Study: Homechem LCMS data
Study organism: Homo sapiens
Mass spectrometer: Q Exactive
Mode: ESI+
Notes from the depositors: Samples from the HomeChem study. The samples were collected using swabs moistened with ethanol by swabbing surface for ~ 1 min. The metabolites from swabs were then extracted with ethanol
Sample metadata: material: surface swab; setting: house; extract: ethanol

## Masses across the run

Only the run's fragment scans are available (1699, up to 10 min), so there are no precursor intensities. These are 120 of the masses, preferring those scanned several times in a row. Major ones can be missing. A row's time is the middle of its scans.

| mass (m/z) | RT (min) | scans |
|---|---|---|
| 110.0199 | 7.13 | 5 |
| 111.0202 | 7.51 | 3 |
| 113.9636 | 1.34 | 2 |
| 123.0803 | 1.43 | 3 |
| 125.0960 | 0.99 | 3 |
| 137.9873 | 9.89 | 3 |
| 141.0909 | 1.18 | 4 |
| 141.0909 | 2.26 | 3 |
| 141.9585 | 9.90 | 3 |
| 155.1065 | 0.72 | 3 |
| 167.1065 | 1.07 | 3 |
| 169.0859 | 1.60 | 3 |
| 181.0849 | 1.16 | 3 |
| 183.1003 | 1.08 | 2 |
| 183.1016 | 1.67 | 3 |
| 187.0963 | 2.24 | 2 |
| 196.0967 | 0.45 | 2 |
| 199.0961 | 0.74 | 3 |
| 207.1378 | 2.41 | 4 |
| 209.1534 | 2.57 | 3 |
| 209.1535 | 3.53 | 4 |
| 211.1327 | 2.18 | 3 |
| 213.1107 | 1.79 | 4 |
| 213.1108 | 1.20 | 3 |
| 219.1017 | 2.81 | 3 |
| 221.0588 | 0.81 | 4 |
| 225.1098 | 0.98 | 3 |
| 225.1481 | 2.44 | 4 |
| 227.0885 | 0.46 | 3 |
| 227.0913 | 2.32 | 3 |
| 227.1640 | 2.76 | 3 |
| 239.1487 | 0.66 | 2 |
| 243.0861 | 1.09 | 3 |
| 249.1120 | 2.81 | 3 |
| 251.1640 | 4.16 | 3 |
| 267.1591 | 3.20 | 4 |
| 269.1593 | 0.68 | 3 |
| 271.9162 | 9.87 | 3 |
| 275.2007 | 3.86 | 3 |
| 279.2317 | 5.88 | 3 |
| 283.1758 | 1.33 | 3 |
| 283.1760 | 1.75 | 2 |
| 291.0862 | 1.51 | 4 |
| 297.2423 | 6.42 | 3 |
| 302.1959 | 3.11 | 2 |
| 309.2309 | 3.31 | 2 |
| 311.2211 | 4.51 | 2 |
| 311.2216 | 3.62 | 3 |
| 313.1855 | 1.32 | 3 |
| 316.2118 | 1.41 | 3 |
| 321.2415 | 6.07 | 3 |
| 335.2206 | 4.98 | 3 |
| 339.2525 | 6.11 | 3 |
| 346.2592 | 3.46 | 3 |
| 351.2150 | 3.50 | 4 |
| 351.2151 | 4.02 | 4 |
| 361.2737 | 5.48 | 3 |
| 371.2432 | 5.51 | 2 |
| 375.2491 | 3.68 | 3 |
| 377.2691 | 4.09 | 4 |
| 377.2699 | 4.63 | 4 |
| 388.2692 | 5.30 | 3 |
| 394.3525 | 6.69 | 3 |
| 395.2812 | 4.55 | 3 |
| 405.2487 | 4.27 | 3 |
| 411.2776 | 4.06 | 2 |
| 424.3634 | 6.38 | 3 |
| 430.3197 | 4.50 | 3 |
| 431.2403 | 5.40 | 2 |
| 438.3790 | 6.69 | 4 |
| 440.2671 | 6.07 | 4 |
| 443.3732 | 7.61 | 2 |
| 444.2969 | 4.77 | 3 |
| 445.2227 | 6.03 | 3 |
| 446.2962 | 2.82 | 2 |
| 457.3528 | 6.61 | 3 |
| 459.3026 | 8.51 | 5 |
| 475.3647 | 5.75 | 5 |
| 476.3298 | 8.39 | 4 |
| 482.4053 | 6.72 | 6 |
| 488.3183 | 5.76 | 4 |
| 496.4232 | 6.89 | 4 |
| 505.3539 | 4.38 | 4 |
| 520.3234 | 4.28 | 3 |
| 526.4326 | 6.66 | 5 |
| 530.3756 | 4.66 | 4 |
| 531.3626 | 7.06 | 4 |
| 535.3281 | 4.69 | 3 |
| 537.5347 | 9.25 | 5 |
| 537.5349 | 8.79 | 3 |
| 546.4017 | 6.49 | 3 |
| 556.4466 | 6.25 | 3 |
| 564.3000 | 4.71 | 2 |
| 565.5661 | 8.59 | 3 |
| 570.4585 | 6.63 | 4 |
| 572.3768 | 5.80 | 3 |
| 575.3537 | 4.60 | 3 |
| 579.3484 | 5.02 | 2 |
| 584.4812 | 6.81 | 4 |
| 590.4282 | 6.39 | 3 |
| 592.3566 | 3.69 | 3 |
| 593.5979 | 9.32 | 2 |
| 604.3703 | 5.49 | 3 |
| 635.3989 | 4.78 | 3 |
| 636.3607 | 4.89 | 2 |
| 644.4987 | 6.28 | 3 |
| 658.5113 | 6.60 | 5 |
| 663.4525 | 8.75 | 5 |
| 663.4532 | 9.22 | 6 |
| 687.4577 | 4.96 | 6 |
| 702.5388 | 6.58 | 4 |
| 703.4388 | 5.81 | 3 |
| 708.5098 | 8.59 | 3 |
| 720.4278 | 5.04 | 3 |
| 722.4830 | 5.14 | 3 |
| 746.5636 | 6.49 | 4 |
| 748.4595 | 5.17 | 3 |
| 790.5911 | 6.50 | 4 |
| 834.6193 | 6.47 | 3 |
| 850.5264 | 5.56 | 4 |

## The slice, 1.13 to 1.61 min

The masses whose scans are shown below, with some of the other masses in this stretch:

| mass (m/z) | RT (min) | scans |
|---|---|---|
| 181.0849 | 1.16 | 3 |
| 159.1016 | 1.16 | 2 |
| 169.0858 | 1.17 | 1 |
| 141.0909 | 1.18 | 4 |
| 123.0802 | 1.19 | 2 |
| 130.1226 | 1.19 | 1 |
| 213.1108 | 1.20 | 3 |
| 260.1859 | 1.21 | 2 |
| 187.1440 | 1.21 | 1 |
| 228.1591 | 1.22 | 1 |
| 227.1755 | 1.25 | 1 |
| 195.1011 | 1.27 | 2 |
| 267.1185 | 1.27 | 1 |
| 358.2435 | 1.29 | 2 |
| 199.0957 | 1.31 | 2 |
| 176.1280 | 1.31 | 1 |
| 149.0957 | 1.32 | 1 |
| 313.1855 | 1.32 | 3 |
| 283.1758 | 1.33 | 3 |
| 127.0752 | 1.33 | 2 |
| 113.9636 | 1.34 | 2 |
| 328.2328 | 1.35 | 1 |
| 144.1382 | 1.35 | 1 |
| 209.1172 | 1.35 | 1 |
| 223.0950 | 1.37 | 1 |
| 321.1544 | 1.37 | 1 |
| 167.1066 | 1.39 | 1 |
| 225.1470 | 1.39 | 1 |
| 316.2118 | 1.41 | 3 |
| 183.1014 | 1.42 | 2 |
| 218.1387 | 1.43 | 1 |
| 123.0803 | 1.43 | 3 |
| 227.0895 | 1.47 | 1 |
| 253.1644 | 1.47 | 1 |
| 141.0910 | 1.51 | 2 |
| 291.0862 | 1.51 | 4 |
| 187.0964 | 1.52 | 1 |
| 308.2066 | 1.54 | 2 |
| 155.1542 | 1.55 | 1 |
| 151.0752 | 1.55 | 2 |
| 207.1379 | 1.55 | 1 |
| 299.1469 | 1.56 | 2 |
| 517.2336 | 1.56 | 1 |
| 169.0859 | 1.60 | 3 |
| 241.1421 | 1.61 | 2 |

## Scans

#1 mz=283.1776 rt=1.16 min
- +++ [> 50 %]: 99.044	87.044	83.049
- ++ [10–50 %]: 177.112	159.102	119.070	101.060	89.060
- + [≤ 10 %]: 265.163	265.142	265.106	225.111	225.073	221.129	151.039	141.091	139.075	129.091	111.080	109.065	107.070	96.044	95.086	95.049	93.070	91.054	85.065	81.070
Small ions: 119.070 C5H11O3+, 111.080 C7H11O+, 107.070 C4H11O3+, 95.086 C7H11+, 95.049 C6H7O+, 89.060 C4H9O2+, 83.049 C5H7O+. No confident formula. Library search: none.

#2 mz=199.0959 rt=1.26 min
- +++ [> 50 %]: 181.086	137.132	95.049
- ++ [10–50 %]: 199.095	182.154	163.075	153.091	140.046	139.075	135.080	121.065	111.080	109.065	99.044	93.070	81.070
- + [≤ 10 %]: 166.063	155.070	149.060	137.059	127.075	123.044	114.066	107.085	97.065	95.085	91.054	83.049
C10H15O4+; most likely C10H14O4 as [M+H]+. No structure assigned.
Annotated peaks:
- 81.070 = C6H9+
- 83.049 = C5H7O+
- 91.054 = C7H7+
- 93.070 = C7H9+
- 95.049 = C6H7O+
- 95.085 = C7H11+
- 97.065 = C6H9O+
- 99.044 = C5H7O2+
- 107.085 = C8H11+ loss of C2H4O4
- 109.065 = C7H9O+ loss of C3H6O3
- 111.080 = C7H11O+ loss of C3H4O3
- 121.065 = C8H9O+ loss of C2H6O3
- 123.044 = C7H7O2+ loss of C3H8O2
- 127.075 = C7H11O2+ loss of C3H4O2
- 135.080 = C9H11O+ loss of CH2O2 + H2O
- 137.059 = C8H9O2+ loss of C2H6O2
- 139.075 = C8H11O2+ loss of C2H4O2
- 140.046 = C7H8O3+•
- 149.060 = C9H9O2+
- 153.091 = C9H13O2+ loss of CH2O2
- 155.070 = C8H11O3+ loss of C2H4O
- 163.075 = C10H11O2+ loss of 2 H2O
- 181.086 = C10H13O3+ loss of H2O
- 199.095 = precursor

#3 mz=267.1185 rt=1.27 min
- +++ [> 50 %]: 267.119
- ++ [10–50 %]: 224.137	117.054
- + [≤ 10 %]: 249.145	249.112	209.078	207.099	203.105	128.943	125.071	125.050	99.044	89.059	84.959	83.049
Small ions: 117.054 C5H9O3+, 99.044 C5H7O2+, 89.059 C4H9O2+. No confident formula. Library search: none.

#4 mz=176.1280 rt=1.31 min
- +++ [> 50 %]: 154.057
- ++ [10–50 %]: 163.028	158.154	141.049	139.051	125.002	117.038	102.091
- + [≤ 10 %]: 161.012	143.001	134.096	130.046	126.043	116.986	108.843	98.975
Composition C8H18NO3+; not identified further. This scan alone may not settle the call.

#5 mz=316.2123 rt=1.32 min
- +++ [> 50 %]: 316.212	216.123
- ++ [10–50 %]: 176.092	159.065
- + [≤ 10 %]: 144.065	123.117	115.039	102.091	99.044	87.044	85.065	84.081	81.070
[M+H]+ of C16H29NO5; best candidate, uncertain: COC(=O)CCC(=O)OCCN1C(C)(C)CC(O)CC1(C)C.
Annotated peaks:
- 84.081 = C5H10N+
- 85.065 = C5H9O+
- 99.044 = C5H7O2+
- 102.091 = C5H12NO+
- 115.039 = C5H7O3+
- 123.117 = C9H15+
- 159.065 = C7H11O4+
- 176.092 = C7H14NO4+
- 216.123 = C10H18NO4+
- 316.212 = precursor
Candidates for C16H29NO5 [M+H]+, with the chance of each:
- 66% COC(=O)CCC(=O)OCCN1C(C)(C)CC(O)CC1(C)C
- 6% C=C(CC(=O)OC)OOCCN1C(C)(C)CC(O)CC1(C)C
- 3% COC(=O)CCC(=O)OCCN1C(C)(C)CCC(O)C1(C)C
- 25% none of these

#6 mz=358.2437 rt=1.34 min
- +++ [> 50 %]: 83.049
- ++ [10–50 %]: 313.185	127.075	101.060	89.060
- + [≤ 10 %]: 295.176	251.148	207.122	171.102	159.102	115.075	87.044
Tentative composition C15H36NO8+.
Annotated peaks:
- 83.049 = C5H7O+
- 87.044 = C4H7O2+
- 89.060 = C4H9O2+
- 101.060 = C5H9O2+
- 115.075 = C6H11O2+
- 127.075 = C7H11O2+
- 159.102 = C8H15O3+
- 171.102 = C9H15O3+
- 295.176 = C13H27O7+
- 313.185 = C13H29O8+ loss of C2H7N

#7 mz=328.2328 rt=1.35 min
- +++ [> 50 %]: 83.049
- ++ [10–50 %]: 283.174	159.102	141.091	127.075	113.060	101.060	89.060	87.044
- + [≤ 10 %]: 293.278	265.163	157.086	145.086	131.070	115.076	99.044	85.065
C14H34NO7+; most likely C14H30O7 as [M+NH4]+. No structure assigned. Class: Organooxygen compounds. This scan alone may not settle the call.
Annotated peaks:
- 83.049 = C5H7O+
- 85.065 = C5H9O+
- 87.044 = C4H7O2+
- 89.060 = C4H9O2+
- 99.044 = C5H7O2+
- 101.060 = C5H9O2+
- 113.060 = C6H9O2+
- 115.076 = C6H11O2+
- 127.075 = C7H11O2+
- 131.070 = C6H11O3+
- 141.091 = C8H13O2+
- 145.086 = C7H13O3+
- 157.086 = C8H13O3+
- 159.102 = C8H15O3+
- 283.174 = C12H27O7+ loss of C2H7N
Candidates for C14H30O7 [M+NH4]+, with the chance of each:
- 31% CCOCCOCCOCCOCCOCCOCCO
- 3% CCC(O)COCCOCCOCCOCCOCCO
- 66% none of these

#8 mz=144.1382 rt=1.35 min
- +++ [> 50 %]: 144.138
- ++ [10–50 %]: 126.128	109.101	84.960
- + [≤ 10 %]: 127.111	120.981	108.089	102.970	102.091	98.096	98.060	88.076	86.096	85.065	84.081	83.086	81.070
C8H18NO+; most likely C8H17NO as [M+H]+. No structure assigned.
Annotated peaks:
- 81.070 = C6H9+
- 83.086 = C6H11+ loss of C2H7NO
- 84.081 = C5H10N+ loss of C3H8O
- 85.065 = C5H9O+ loss of C3H9N
- 86.096 = C5H12N+ loss of C3H6O
- 88.076 = C4H10NO+ loss of C4H8
- 102.091 = C5H12NO+ loss of C3H6
- 109.101 = C8H13+ loss of H2O + NH3
- 126.128 = C8H16N+ loss of H2O
- 144.138 = precursor

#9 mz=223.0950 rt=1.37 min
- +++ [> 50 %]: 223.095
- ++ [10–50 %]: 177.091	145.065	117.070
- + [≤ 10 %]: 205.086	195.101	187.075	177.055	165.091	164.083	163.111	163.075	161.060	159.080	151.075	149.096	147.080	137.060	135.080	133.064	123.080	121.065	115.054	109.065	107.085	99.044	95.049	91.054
Tentative composition C10H16NaO4+. This scan alone may not settle the call.

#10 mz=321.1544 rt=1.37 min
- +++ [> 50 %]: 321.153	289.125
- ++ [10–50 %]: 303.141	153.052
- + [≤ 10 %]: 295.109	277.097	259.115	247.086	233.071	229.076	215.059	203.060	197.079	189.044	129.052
Composition C14H25O8+; not identified further. This scan alone may not settle the call.

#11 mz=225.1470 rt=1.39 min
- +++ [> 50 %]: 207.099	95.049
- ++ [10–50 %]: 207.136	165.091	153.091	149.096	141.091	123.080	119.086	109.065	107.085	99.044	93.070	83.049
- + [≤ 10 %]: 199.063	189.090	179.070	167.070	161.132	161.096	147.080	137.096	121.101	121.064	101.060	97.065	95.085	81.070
C13H21O3+; most likely C13H20O3 as [M+H]+. No structure assigned.
Annotated peaks:
- 81.070 = C6H9+
- 83.049 = C5H7O+
- 93.070 = C7H9+
- 95.049 = C6H7O+
- 95.085 = C7H11+
- 97.065 = C6H9O+
- 99.044 = C5H7O2+
- 101.060 = C5H9O2+
- 107.085 = C8H11+
- 109.065 = C7H9O+
- 119.086 = C9H11+
- 121.064 = C8H9O+
- 121.101 = C9H13+
- 123.080 = C8H11O+
- 137.096 = C9H13O+ loss of C4H8O2
- 141.091 = C8H13O2+ loss of C5H8O
- 147.080 = C10H11O+
- 149.096 = C10H13O+ loss of C3H8O2
- 153.091 = C9H13O2+ loss of C4H8O
- 161.096 = C11H13O+
- 161.132 = C12H17+ loss of CH2O2 + H2O
- 165.091 = C10H13O2+ loss of C3H8O
- 167.070 = C9H11O3+ loss of C4H10

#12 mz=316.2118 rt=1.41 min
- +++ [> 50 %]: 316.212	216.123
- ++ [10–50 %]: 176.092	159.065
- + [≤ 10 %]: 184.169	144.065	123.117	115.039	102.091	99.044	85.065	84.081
[M+H]+ of C16H29NO5; best candidate, uncertain: COC(=O)CCC(=O)OCCN1C(C)(C)CC(O)CC1(C)C.
Annotated peaks:
- 84.081 = C5H10N+
- 85.065 = C5H9O+
- 99.044 = C5H7O2+
- 102.091 = C5H12NO+
- 115.039 = C5H7O3+
- 159.065 = C7H11O4+
- 176.092 = C7H14NO4+
- 216.123 = C10H18NO4+
- 316.212 = precursor
Candidates for C16H29NO5 [M+H]+, with the chance of each:
- 66% COC(=O)CCC(=O)OCCN1C(C)(C)CC(O)CC1(C)C
- 6% C=C(CC(=O)OC)OOCCN1C(C)(C)CC(O)CC1(C)C
- 3% COC(=O)CCC(=O)OCCN1C(C)(C)CCC(O)C1(C)C
- 25% none of these

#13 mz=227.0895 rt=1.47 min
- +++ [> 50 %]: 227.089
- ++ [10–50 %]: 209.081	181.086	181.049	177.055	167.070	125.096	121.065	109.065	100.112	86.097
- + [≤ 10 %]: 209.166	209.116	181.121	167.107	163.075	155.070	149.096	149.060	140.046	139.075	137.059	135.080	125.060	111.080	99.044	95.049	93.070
Small ions: 155.070 C8H11O3+, 149.096 C10H13O+, 125.096 C8H13O+, 121.065 C8H9O+, 111.080 C7H11O+, 99.044 C5H7O2+, 95.049 C6H7O+. No confident formula. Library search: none.

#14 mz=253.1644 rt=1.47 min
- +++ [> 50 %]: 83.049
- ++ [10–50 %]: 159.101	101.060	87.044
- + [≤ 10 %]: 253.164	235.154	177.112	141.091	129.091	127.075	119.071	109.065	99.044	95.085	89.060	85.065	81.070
C11H25O6+; most likely C11H24O6 as [M+H]+. No structure assigned.
Annotated peaks:
- 81.070 = C6H9+
- 83.049 = C5H7O+
- 85.065 = C5H9O+
- 87.044 = C4H7O2+
- 99.044 = C5H7O2+
- 101.060 = C5H9O2+
- 127.075 = C7H11O2+
- 129.091 = C7H13O2+
- 141.091 = C8H13O2+
- 159.101 = C8H15O3+
- 253.164 = precursor

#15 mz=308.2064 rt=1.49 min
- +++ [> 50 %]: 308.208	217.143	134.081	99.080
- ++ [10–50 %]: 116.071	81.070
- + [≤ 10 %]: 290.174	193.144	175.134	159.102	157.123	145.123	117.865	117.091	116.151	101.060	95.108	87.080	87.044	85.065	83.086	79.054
Tentative composition C14H30NO6+.
Annotated peaks:
- 81.070 = C6H9+
- 83.086 = C6H11+
- 99.080 = C6H11O+
- 101.060 = C5H9O2+
- 116.071 = C5H10NO2+
- 117.091 = C6H13O2+
- 134.081 = C5H12NO3+
- 157.123 = C9H17O2+
- 159.102 = C8H15O3+
- 193.144 = C9H21O4+
- 217.143 = C11H21O4+ loss of C3H9NO2
- 308.208 = precursor

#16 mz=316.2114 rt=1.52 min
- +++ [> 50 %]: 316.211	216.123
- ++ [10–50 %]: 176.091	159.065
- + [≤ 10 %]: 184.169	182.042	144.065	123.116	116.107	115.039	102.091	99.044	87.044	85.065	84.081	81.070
[M+H]+ of C16H29NO5; best candidate, uncertain: COC(=O)CCC(=O)OCCN1C(C)(C)CC(O)CC1(C)C.
Annotated peaks:
- 85.065 = C5H9O+
- 87.044 = C4H7O2+
- 99.044 = C5H7O2+
- 102.091 = C5H12NO+
- 115.039 = C5H7O3+
- 123.116 = C9H15+
- 159.065 = C7H11O4+
- 176.091 = C7H14NO4+
- 216.123 = C10H18NO4+
- 316.211 = precursor
Candidates for C16H29NO5 [M+H]+, with the chance of each:
- 65% COC(=O)CCC(=O)OCCN1C(C)(C)CC(O)CC1(C)C
- 6% C=C(CC(=O)OC)OOCCN1C(C)(C)CC(O)CC1(C)C
- 3% COC(=O)CCC(=O)OCCN1C(C)(C)CCC(O)C1(C)C
- 26% none of these

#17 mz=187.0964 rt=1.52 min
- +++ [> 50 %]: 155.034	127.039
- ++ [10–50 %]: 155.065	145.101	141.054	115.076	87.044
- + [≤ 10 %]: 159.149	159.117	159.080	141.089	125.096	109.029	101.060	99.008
C9H15O4+; most likely C9H14O4 as [M+H]+. No structure assigned.

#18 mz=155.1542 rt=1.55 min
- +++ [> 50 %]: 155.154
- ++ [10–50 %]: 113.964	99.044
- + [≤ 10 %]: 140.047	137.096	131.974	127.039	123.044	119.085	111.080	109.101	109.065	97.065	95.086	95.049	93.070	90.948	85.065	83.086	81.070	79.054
Composition C9H19N2+; not identified further. Another ion of the same compound would help confirm this.

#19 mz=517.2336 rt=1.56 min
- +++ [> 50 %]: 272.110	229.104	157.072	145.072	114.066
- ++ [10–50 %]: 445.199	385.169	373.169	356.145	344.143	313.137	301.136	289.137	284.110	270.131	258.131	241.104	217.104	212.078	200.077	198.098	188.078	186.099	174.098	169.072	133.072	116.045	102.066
Small ions: 114.066 C4H8N3O+, 102.066 C3H8N3O+. No confident formula. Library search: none.

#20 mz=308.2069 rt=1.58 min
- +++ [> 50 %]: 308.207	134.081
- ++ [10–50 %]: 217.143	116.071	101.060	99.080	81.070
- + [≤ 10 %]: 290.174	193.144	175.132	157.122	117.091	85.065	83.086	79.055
Tentative composition C14H30NO6+.
Annotated peaks:
- 81.070 = C6H9+
- 85.065 = C5H9O+
- 99.080 = C6H11O+
- 101.060 = C5H9O2+
- 116.071 = C5H10NO2+
- 117.091 = C6H13O2+
- 134.081 = C5H12NO3+
- 157.122 = C9H17O2+
- 217.143 = C11H21O4+ loss of C3H9NO2
- 308.207 = precursor

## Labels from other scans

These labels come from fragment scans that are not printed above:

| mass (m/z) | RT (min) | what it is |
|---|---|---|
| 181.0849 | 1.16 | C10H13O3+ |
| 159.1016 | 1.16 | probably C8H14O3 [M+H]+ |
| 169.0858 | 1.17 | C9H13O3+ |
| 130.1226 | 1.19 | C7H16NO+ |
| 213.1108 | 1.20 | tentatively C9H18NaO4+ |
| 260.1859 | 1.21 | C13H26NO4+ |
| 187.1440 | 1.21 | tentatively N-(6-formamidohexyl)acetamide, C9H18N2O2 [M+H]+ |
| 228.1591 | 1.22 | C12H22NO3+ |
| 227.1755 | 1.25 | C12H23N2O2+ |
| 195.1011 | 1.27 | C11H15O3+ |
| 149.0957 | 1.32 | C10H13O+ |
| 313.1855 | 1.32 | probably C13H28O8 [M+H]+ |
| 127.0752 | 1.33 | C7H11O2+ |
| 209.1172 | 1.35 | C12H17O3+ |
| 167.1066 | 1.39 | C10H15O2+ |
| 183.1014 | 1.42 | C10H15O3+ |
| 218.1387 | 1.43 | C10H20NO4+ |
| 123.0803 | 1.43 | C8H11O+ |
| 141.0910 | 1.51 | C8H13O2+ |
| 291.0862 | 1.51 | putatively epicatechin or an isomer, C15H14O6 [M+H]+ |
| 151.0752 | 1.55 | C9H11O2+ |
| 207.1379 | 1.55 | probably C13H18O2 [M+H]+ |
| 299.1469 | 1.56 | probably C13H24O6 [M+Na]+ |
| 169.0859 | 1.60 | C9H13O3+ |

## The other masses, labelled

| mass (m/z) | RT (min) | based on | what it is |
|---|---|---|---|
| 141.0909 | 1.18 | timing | probably [M+H-H2O]+ of the molecule that gives 159.1016 (C8H14O3) |
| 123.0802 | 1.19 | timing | probably [M+H-2H2O]+ of the molecule that gives 159.1016 (C8H14O3) |
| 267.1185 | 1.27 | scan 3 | not assigned |
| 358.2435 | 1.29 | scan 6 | tentatively C15H36NO8+ |
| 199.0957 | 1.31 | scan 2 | probably C10H14O4 [M+H]+ |
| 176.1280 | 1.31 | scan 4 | probably C8H18NO3+ |
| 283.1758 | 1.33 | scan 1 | not assigned |
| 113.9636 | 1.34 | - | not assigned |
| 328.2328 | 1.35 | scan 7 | probably C14H30O7 [M+NH4]+ |
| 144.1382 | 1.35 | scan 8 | probably C8H17NO [M+H]+ |
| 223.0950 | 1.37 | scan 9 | tentatively C10H16NaO4+ |
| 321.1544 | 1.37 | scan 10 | probably C14H25O8+ |
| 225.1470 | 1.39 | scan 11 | probably C13H20O3 [M+H]+ |
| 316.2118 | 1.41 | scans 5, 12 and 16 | tentatively COC(=O)CCC(=O)OCCN1C(C)(C)CC(O)CC1(C)C, C16H29NO5 [M+H]+, usually a lab contaminant |
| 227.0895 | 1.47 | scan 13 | not assigned |
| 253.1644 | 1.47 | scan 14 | probably C11H24O6 [M+H]+ |
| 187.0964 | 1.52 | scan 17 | probably C9H14O4 [M+H]+ |
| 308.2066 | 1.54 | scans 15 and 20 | tentatively C14H30NO6+ |
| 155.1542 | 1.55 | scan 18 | probably C9H19N2+ |
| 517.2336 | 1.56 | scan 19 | not assigned |
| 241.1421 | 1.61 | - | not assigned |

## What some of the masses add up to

- At 1.16 min, 3 masses probably come from one molecule, C8H14O3: 159.1016 [M+H]+, 141.0909 [M+H-H2O]+ and 123.0802 [M+H-2H2O]+.